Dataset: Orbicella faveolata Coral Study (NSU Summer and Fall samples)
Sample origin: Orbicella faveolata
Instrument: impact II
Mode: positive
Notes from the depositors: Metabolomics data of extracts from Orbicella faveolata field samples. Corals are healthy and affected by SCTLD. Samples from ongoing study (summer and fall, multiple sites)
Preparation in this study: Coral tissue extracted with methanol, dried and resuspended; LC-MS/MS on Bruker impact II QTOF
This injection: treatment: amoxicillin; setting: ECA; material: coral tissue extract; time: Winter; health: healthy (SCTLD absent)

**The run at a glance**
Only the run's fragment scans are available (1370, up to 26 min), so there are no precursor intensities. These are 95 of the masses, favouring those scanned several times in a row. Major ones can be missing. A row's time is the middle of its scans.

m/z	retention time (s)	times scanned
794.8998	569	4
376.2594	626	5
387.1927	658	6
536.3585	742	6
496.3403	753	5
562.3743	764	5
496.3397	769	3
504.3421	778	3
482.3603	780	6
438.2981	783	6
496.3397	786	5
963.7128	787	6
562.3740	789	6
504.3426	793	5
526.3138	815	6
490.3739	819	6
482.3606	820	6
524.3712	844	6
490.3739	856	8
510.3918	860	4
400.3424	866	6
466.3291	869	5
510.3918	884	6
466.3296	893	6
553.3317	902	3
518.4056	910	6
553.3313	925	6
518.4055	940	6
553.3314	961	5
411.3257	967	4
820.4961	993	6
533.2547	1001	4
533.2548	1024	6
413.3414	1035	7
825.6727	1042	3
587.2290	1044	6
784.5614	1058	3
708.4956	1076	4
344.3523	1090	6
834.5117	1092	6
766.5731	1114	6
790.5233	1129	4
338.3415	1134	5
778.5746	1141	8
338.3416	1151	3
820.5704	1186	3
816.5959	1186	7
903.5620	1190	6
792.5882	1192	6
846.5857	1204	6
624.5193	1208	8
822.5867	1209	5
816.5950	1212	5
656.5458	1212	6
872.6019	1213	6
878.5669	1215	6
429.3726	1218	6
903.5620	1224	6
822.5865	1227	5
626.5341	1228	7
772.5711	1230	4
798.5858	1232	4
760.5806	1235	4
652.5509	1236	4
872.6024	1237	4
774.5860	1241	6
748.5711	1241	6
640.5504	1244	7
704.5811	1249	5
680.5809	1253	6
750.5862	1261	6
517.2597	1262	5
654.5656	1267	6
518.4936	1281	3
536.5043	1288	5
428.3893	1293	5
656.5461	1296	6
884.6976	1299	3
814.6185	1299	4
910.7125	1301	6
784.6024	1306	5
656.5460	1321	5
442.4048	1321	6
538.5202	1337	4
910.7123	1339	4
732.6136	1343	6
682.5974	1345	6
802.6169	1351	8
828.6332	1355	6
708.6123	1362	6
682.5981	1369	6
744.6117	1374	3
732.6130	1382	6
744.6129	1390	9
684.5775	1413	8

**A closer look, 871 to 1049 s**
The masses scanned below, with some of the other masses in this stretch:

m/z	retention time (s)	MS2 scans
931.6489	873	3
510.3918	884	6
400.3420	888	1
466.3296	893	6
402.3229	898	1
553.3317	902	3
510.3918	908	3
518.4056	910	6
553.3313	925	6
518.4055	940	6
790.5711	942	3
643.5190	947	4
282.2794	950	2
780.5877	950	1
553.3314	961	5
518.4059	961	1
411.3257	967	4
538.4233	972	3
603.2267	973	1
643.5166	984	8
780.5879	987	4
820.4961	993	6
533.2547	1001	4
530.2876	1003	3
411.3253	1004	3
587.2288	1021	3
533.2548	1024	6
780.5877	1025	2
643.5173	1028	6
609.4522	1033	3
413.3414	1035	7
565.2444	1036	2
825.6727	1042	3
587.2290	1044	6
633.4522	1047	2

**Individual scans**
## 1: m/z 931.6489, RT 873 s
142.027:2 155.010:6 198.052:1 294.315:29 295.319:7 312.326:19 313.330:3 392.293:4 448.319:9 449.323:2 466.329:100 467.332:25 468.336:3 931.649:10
Ion formula probably C46H97N2O12P2+. Confidence 0.80.
Peaks: 155.010 = C3H8O5P+; 294.315 = C20H40N+; 312.326 = C20H42NO+; 466.329 = C23H49NO6P+; 931.649 = C46H97N2O12P2+ precursor

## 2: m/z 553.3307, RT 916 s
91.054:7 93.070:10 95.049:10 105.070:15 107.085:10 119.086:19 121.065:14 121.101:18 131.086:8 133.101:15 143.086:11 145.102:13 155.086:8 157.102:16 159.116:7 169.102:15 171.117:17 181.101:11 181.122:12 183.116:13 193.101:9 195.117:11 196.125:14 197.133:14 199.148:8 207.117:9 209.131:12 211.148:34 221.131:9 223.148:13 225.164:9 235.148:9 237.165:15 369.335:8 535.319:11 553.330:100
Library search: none. Tentative formulas, best first: C37H45O4+ 0.73. If C37H45O4+: fragment formulas: 535.319 C37H43O3+, 237.165 C18H21+, 235.148 C18H19+, 225.164 C17H21+, 223.148 C17H19+, 211.148 C16H19+, 207.117 C16H15+, 199.148 C15H19+, 197.133 C15H17+, 195.117 C15H15+, 193.101 C15H13+, 183.116 C14H15+, 181.122 C11H17O2+, 181.101 C14H13+, 171.117 C13H15+, 169.102 C13H13+, 159.116 C12H15+, 157.102 C12H13+, 155.086 C12H11+, 145.102 C11H13+, 143.086 C11H11+, 133.101 C10H13+, 131.086 C10H11+, 121.101 C9H13+, 121.065 C8H9O+, 119.086 C9H11+, 107.085 C8H11+, 105.070 C8H9+, 95.049 C6H7O+, 93.070 C7H9+, 91.054 C7H7+. Precursor loses H2O to 535.319.

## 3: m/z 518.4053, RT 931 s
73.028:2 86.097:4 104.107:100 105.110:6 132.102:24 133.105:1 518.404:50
[M+H]+ of C28H55NO7; a weak lead is LDGCC 18:0, CCCCCCCCCCCCCCCCCC(=O)OCC(O)COC(OCC[N+](C)(C)C)C(=O)[O-] or something close to it. Confidence 0.63.
Peaks: 86.097 = C5H12N+; 104.107 = C5H14NO+; 132.102 = C6H14NO2+; 518.404 = C28H56NO7+ precursor

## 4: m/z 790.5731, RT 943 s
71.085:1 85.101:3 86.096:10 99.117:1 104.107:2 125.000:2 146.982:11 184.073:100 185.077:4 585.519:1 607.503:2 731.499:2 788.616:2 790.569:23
Ion formula probably C44H82NNaO7P+. Confidence 0.74. Class: Glycerophospholipids.
Peaks: 86.096 = C5H12N+; 146.982 = C2H5NaO4P+; 790.569 = C44H82NNaO7P+ precursor

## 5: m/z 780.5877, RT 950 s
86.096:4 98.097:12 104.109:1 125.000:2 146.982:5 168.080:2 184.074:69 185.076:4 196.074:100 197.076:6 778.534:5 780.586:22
Ion formula probably C45H83NO7P+.
Peaks: 98.097 = C6H12N+; 196.074 = C6H15NO4P+; 780.586 = C45H83NO7P+ precursor

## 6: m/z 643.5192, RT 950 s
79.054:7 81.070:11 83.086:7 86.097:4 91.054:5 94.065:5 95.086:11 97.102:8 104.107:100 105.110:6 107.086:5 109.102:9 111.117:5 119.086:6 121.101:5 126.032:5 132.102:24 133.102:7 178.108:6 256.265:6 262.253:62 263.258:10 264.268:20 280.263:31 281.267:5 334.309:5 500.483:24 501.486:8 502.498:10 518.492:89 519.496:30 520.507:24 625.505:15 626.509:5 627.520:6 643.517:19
[M+H]+ of C36H71N2O5P; a weak lead is CCCCCCCCCC=CCCC=CC(O)C(COP(=O)(O)CCN)NC(=O)CCCCCCCCCCCCCCC or something close to it. Confidence 0.65.
Peaks: 79.054 = C6H7+; 81.070 = C6H9+; 83.086 = C6H11+; 86.097 = C5H12N+; 91.054 = C7H7+; 94.065 = C6H8N+; 95.086 = C7H11+; 97.102 = C7H13+; 104.107 = C5H14NO+; 107.086 = C8H11+; 109.102 = C8H13+; 111.117 = C8H15+; 119.086 = C9H11+; 121.101 = C9H13+; 126.032 = C2H9NO3P+; 132.102 = C6H14NO2+; 133.102 = C10H13+; 256.265 = C16H34NO+; 262.253 = C18H32N+; 264.268 = C18H34N+; 280.263 = C18H34NO+; 500.483 = C34H62NO+; 502.498 = C34H64NO+; 518.492 = C34H64NO2+; 520.507 = C34H66NO2+; 625.505 = C36H70N2O4P+ (loss of H2O); 643.517 = C36H72N2O5P+ precursor

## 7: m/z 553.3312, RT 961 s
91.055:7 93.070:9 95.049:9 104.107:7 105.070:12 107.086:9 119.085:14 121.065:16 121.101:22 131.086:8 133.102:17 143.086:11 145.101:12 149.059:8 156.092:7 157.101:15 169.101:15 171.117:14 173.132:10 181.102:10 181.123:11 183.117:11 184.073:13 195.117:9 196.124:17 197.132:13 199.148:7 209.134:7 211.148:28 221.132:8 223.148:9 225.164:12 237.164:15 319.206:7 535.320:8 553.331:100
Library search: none. No formula scored well. Precursor loses H2O to 535.320. By mass alone: 173.132 C13H17+, 171.117 C13H15+, 169.101 C13H13+, 157.101 C12H13+, 145.101 C11H13+, 143.086 C11H11+, 133.102 C10H13+, 131.086 C10H11+, 121.101 C9H13+, 121.065 C8H9O+, 119.085 C9H11+, 107.086 C8H11+, 105.070 C8H9+, 104.107 C5H14NO+, 95.049 C6H7O+, 93.070 C7H9+, 91.055 C7H7+. Often a marker: 104.107 (choline), 91.055 (benzyl or tropylium); isomers are possible.

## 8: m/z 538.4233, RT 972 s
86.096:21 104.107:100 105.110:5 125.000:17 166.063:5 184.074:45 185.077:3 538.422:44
Ion C28H61NO6P+, likely [M+H]+ of C28H60NO6P; structure open. Confidence 0.87. Class: Glycerophospholipids.
Peaks: 86.096 = C5H12N+; 104.107 = C5H14NO+; 125.000 = C2H6O4P+; 166.063 = C5H13NO3P+; 538.422 = C28H61NO6P+ precursor

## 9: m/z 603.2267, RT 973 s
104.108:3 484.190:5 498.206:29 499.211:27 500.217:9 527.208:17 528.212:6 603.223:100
Ion formula probably C35H31N4O6+. Confidence 0.57.
Chance of each structure for C35H30N4O6 [M+H]+: C=CC1=C(C)C2=NC1=CC1=C(C)C3=C(O)C(O)(C(=O)OC)C(=C4N=C(C=c5[nH]c(c(C=C)c5C)=C2)C(C)=C4C=CC(=O)O)C3=N1, p=0.46; other, p=0.54
Peaks: 104.108 = C5H14NO+; 498.206 = C34H28NO3+; 527.208 = C33H27N4O3+ (loss of C2H4O3); 603.223 = C35H31N4O6+ precursor

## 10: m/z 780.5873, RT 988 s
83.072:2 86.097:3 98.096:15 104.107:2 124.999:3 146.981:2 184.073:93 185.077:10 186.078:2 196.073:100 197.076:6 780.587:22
Ion formula probably C45H83NO7P+.
Peaks: 98.096 = C6H12N+; 196.073 = C6H15NO4P+; 780.587 = C45H83NO7P+ precursor

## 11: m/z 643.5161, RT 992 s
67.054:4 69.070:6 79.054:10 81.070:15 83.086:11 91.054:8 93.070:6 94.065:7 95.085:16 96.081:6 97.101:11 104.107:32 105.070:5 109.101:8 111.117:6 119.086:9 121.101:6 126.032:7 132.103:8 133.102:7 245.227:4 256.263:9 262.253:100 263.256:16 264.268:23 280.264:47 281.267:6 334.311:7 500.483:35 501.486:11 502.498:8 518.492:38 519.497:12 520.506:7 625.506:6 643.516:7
[M+H]+ of C36H71N2O5P; a weak lead is CCCCCCCCCC=CCCC=CC(O)C(COP(=O)(O)CCN)NC(=O)CCCCCCCCCCCCCCC or something close to it. Confidence 0.65.
Peaks: 67.054 = C5H7+; 69.070 = C5H9+; 79.054 = C6H7+; 81.070 = C6H9+; 83.086 = C6H11+; 91.054 = C7H7+; 93.070 = C7H9+; 94.065 = C6H8N+; 95.085 = C7H11+; 96.081 = C6H10N+; 97.101 = C7H13+; 104.107 = C5H14NO+; 105.070 = C8H9+; 109.101 = C8H13+; 111.117 = C8H15+; 119.086 = C9H11+; 121.101 = C9H13+; 126.032 = C2H9NO3P+; 132.103 = C6H14NO2+; 133.102 = C10H13+; 245.227 = C18H29+; 256.263 = C16H34NO+; 262.253 = C18H32N+; 264.268 = C18H34N+; 280.264 = C18H34NO+; 334.311 = C22H40NO+; 500.483 = C34H62NO+; 502.498 = C34H64NO+; 518.492 = C34H64NO2+; 520.506 = C34H66NO2+; 625.506 = C36H70N2O4P+ (loss of H2O); 643.516 = C36H72N2O5P+ precursor

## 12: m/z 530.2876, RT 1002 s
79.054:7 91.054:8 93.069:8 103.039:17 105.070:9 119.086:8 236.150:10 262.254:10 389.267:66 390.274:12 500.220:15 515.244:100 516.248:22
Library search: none. No formula scored well. Precursor loses C2H8NO4P to 389.267. By mass alone: 119.086 C9H11+, 105.070 C8H9+, 103.039 C4H7O3+, 93.069 C7H9+, 91.054 C7H7+, 79.054 C6H7+.

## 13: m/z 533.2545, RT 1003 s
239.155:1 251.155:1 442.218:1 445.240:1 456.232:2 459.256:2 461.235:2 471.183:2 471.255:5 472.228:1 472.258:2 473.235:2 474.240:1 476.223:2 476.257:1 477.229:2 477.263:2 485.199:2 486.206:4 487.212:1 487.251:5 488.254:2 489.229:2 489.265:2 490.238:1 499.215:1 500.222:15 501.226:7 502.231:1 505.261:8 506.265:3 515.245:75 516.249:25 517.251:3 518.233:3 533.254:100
Ion C33H33N4O3+, likely [M+H]+ of C33H32N4O3; structure open. Confidence 0.77. Class: Tetrapyrroles and derivatives.
Peaks: 471.255 = C32H31N4+ (loss of CH2O3); 487.251 = C32H31N4O+ (loss of CH2O2); 500.222 = C32H28N4O2+•; 505.261 = C32H33N4O2+ (loss of CO); 515.245 = C33H31N4O2+ (loss of H2O); 533.254 = C33H33N4O3+ precursor

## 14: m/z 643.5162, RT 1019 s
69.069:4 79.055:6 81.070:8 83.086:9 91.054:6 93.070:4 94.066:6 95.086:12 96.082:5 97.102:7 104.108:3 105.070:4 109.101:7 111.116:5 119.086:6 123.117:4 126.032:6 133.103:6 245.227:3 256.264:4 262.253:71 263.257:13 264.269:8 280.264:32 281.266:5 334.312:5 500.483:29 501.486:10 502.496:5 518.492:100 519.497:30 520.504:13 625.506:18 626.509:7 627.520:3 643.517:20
[M+H]+ of C36H71N2O5P; a weak lead is CCCCCCCCCC=CCCC=CC(O)C(COP(=O)(O)CCN)NC(=O)CCCCCCCCCCCCCCC or something close to it. Confidence 0.65.
Peaks: 79.055 = C6H7+; 81.070 = C6H9+; 83.086 = C6H11+; 91.054 = C7H7+; 93.070 = C7H9+; 94.066 = C6H8N+; 95.086 = C7H11+; 96.082 = C6H10N+; 97.102 = C7H13+; 109.101 = C8H13+; 111.116 = C8H15+; 119.086 = C9H11+; 126.032 = C2H9NO3P+; 256.264 = C16H34NO+; 262.253 = C18H32N+; 264.269 = C18H34N+; 280.264 = C18H34NO+; 334.312 = C22H40NO+; 500.483 = C34H62NO+; 502.496 = C34H64NO+; 518.492 = C34H64NO2+; 625.506 = C36H70N2O4P+ (loss of H2O); 643.517 = C36H72N2O5P+ precursor

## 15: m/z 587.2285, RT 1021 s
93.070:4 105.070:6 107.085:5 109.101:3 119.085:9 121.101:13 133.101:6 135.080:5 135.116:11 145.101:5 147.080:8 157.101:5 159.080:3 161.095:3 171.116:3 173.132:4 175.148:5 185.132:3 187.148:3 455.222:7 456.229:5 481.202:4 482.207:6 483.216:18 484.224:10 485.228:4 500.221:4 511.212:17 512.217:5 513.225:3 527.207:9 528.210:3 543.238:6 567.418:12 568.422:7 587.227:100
Ion formula probably C35H31N4O5+. A better scan would help confirm this. Confidence 0.58.
Chance of each structure for C35H30N4O5 [M+H]+: C=CC1=C(C)c2cc3[nH]c(c(C=CC(=O)O)c3C)c3c4nc(cc5[nH]c(cc1n2)c(C)c5C=C)C(C)=C4C(=O)C3C(=O)OC, p=0.23; other, p=0.77
Peaks: 93.070 = C7H9+; 105.070 = C8H9+; 107.085 = C8H11+; 109.101 = C8H13+; 119.085 = C9H11+; 121.101 = C9H13+; 133.101 = C10H13+; 135.080 = C9H11O+; 135.116 = C10H15+; 145.101 = C11H13+; 147.080 = C10H11O+; 157.101 = C12H13+; 159.080 = C11H11O+; 161.095 = C11H13O+; 171.116 = C13H15+; 173.132 = C13H17+; 175.148 = C13H19+; 185.132 = C14H17+; 187.148 = C14H19+; 456.229 = C31H28N4+•; 482.207 = C29H28N3O4+; 511.212 = C33H27N4O2+ (loss of C2H4O3); 527.207 = C33H27N4O3+ (loss of C2H4O2); 543.238 = C34H31N4O3+ (loss of CO2); 587.227 = C35H31N4O5+ precursor

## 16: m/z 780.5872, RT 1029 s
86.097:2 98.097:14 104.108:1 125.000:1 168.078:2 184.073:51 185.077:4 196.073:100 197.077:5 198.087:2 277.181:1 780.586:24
Ion formula probably C45H83NO7P+. Confidence 0.89. Class: Glycerophospholipids.
Peaks: 98.097 = C6H12N+; 196.073 = C6H15NO4P+; 780.586 = C45H83NO7P+ precursor

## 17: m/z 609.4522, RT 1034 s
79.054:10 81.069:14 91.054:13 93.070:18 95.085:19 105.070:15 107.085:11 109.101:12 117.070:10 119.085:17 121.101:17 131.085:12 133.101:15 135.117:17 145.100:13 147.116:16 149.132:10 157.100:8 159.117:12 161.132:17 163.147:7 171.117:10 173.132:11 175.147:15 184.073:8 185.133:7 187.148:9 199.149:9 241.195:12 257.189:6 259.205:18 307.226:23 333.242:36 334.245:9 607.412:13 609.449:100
Ion formula probably C39H61O5+.
Peaks: 79.054 = C6H7+; 81.069 = C6H9+; 91.054 = C7H7+; 93.070 = C7H9+; 95.085 = C7H11+; 105.070 = C8H9+; 107.085 = C8H11+; 109.101 = C8H13+; 117.070 = C9H9+; 119.085 = C9H11+; 121.101 = C9H13+; 131.085 = C10H11+; 133.101 = C10H13+; 135.117 = C10H15+; 145.100 = C11H13+; 149.132 = C11H17+; 159.117 = C12H15+; 161.132 = C12H17+; 163.147 = C12H19+; 171.117 = C13H15+; 173.132 = C13H17+; 175.147 = C13H19+; 185.133 = C14H17+; 187.148 = C14H19+; 199.149 = C15H19+; 241.195 = C18H25+; 257.189 = C18H25O+; 259.205 = C18H27O+; 307.226 = C19H31O3+; 333.242 = C21H33O3+; 609.449 = C39H61O5+ precursor

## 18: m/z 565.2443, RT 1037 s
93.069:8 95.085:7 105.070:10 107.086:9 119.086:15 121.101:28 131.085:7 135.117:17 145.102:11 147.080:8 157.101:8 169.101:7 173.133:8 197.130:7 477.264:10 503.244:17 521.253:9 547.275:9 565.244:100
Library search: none. Tentative formulas, best first: C32H37O9+ 0.44; C20H41N2O16+ 0.10. Precursor loses CO2 to 521.253. By mass alone: 173.133 C13H17+, 169.101 C13H13+, 157.101 C12H13+, 145.102 C11H13+, 135.117 C10H15+, 131.085 C10H11+, 121.101 C9H13+, 119.086 C9H11+, 107.086 C8H11+, 105.070 C8H9+, 95.085 C7H11+, 93.069 C7H9+.

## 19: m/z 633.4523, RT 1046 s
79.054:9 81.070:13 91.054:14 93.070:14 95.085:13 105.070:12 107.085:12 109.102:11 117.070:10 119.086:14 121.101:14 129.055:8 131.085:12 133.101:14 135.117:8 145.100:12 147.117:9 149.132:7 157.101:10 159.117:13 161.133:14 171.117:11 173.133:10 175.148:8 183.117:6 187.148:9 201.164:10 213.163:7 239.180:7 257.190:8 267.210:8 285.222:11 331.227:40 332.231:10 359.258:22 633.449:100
Ion formula probably C41H61O5+.
Peaks: 79.054 = C6H7+; 81.070 = C6H9+; 91.054 = C7H7+; 93.070 = C7H9+; 95.085 = C7H11+; 105.070 = C8H9+; 107.085 = C8H11+; 109.102 = C8H13+; 117.070 = C9H9+; 119.086 = C9H11+; 121.101 = C9H13+; 129.055 = C6H9O3+; 131.085 = C10H11+; 133.101 = C10H13+; 135.117 = C10H15+; 145.100 = C11H13+; 147.117 = C11H15+; 149.132 = C11H17+; 157.101 = C12H13+; 159.117 = C12H15+; 161.133 = C12H17+; 171.117 = C13H15+; 173.133 = C13H17+; 175.148 = C13H19+; 183.117 = C14H15+; 187.148 = C14H19+; 201.164 = C15H21+; 213.163 = C16H21+; 239.180 = C18H23+; 257.190 = C18H25O+; 267.210 = C20H27+; 285.222 = C20H29O+; 331.227 = C21H31O3+; 359.258 = C23H35O3+; 633.449 = C41H61O5+ precursor

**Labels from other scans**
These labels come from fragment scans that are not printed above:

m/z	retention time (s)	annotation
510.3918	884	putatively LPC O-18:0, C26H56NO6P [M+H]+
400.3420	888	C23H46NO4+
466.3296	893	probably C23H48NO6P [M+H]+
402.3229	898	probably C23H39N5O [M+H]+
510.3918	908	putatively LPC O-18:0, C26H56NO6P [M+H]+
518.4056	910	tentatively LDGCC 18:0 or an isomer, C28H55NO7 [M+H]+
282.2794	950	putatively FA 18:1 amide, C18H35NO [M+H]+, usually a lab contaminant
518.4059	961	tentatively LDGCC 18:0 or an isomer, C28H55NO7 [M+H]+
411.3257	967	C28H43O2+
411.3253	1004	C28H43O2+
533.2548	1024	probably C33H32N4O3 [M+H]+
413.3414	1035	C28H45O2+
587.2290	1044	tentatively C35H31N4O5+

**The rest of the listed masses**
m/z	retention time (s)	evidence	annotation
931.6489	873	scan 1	tentatively C46H97N2O12P2+
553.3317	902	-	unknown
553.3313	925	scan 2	unknown
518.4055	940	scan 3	tentatively LDGCC 18:0 or an isomer, C28H55NO7 [M+H]+
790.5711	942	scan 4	tentatively C44H82NNaO7P+
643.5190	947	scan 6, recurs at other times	tentatively CCCCCCCCCC=CCCC=CC(O)C(COP(=O)(O)CCN)NC(=O)CCCCCCCCCCCCCCC or an isomer, C36H71N2O5P [M+H]+ (perhaps background, or a peak's tail)
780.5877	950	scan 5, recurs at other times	tentatively C45H83NO7P+ (perhaps background, or a peak's tail)
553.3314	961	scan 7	unknown
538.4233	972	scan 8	probably C28H60NO6P [M+H]+
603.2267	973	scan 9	tentatively C35H31N4O6+
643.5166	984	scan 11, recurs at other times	tentatively CCCCCCCCCC=CCCC=CC(O)C(COP(=O)(O)CCN)NC(=O)CCCCCCCCCCCCCCC or an isomer, C36H71N2O5P [M+H]+ (perhaps background, or a peak's tail)
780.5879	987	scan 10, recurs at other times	tentatively C45H83NO7P+ (perhaps background, or a peak's tail)
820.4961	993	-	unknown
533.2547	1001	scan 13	probably C33H32N4O3 [M+H]+
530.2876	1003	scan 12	unknown
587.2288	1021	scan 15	tentatively C35H31N4O5+
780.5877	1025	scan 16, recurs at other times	tentatively C45H83NO7P+ (perhaps background, or a peak's tail)
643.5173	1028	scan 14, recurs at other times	tentatively CCCCCCCCCC=CCCC=CC(O)C(COP(=O)(O)CCN)NC(=O)CCCCCCCCCCCCCCC or an isomer, C36H71N2O5P [M+H]+ (perhaps background, or a peak's tail)
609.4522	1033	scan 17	tentatively C39H61O5+
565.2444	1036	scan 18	unknown
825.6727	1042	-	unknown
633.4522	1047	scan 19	tentatively C41H61O5+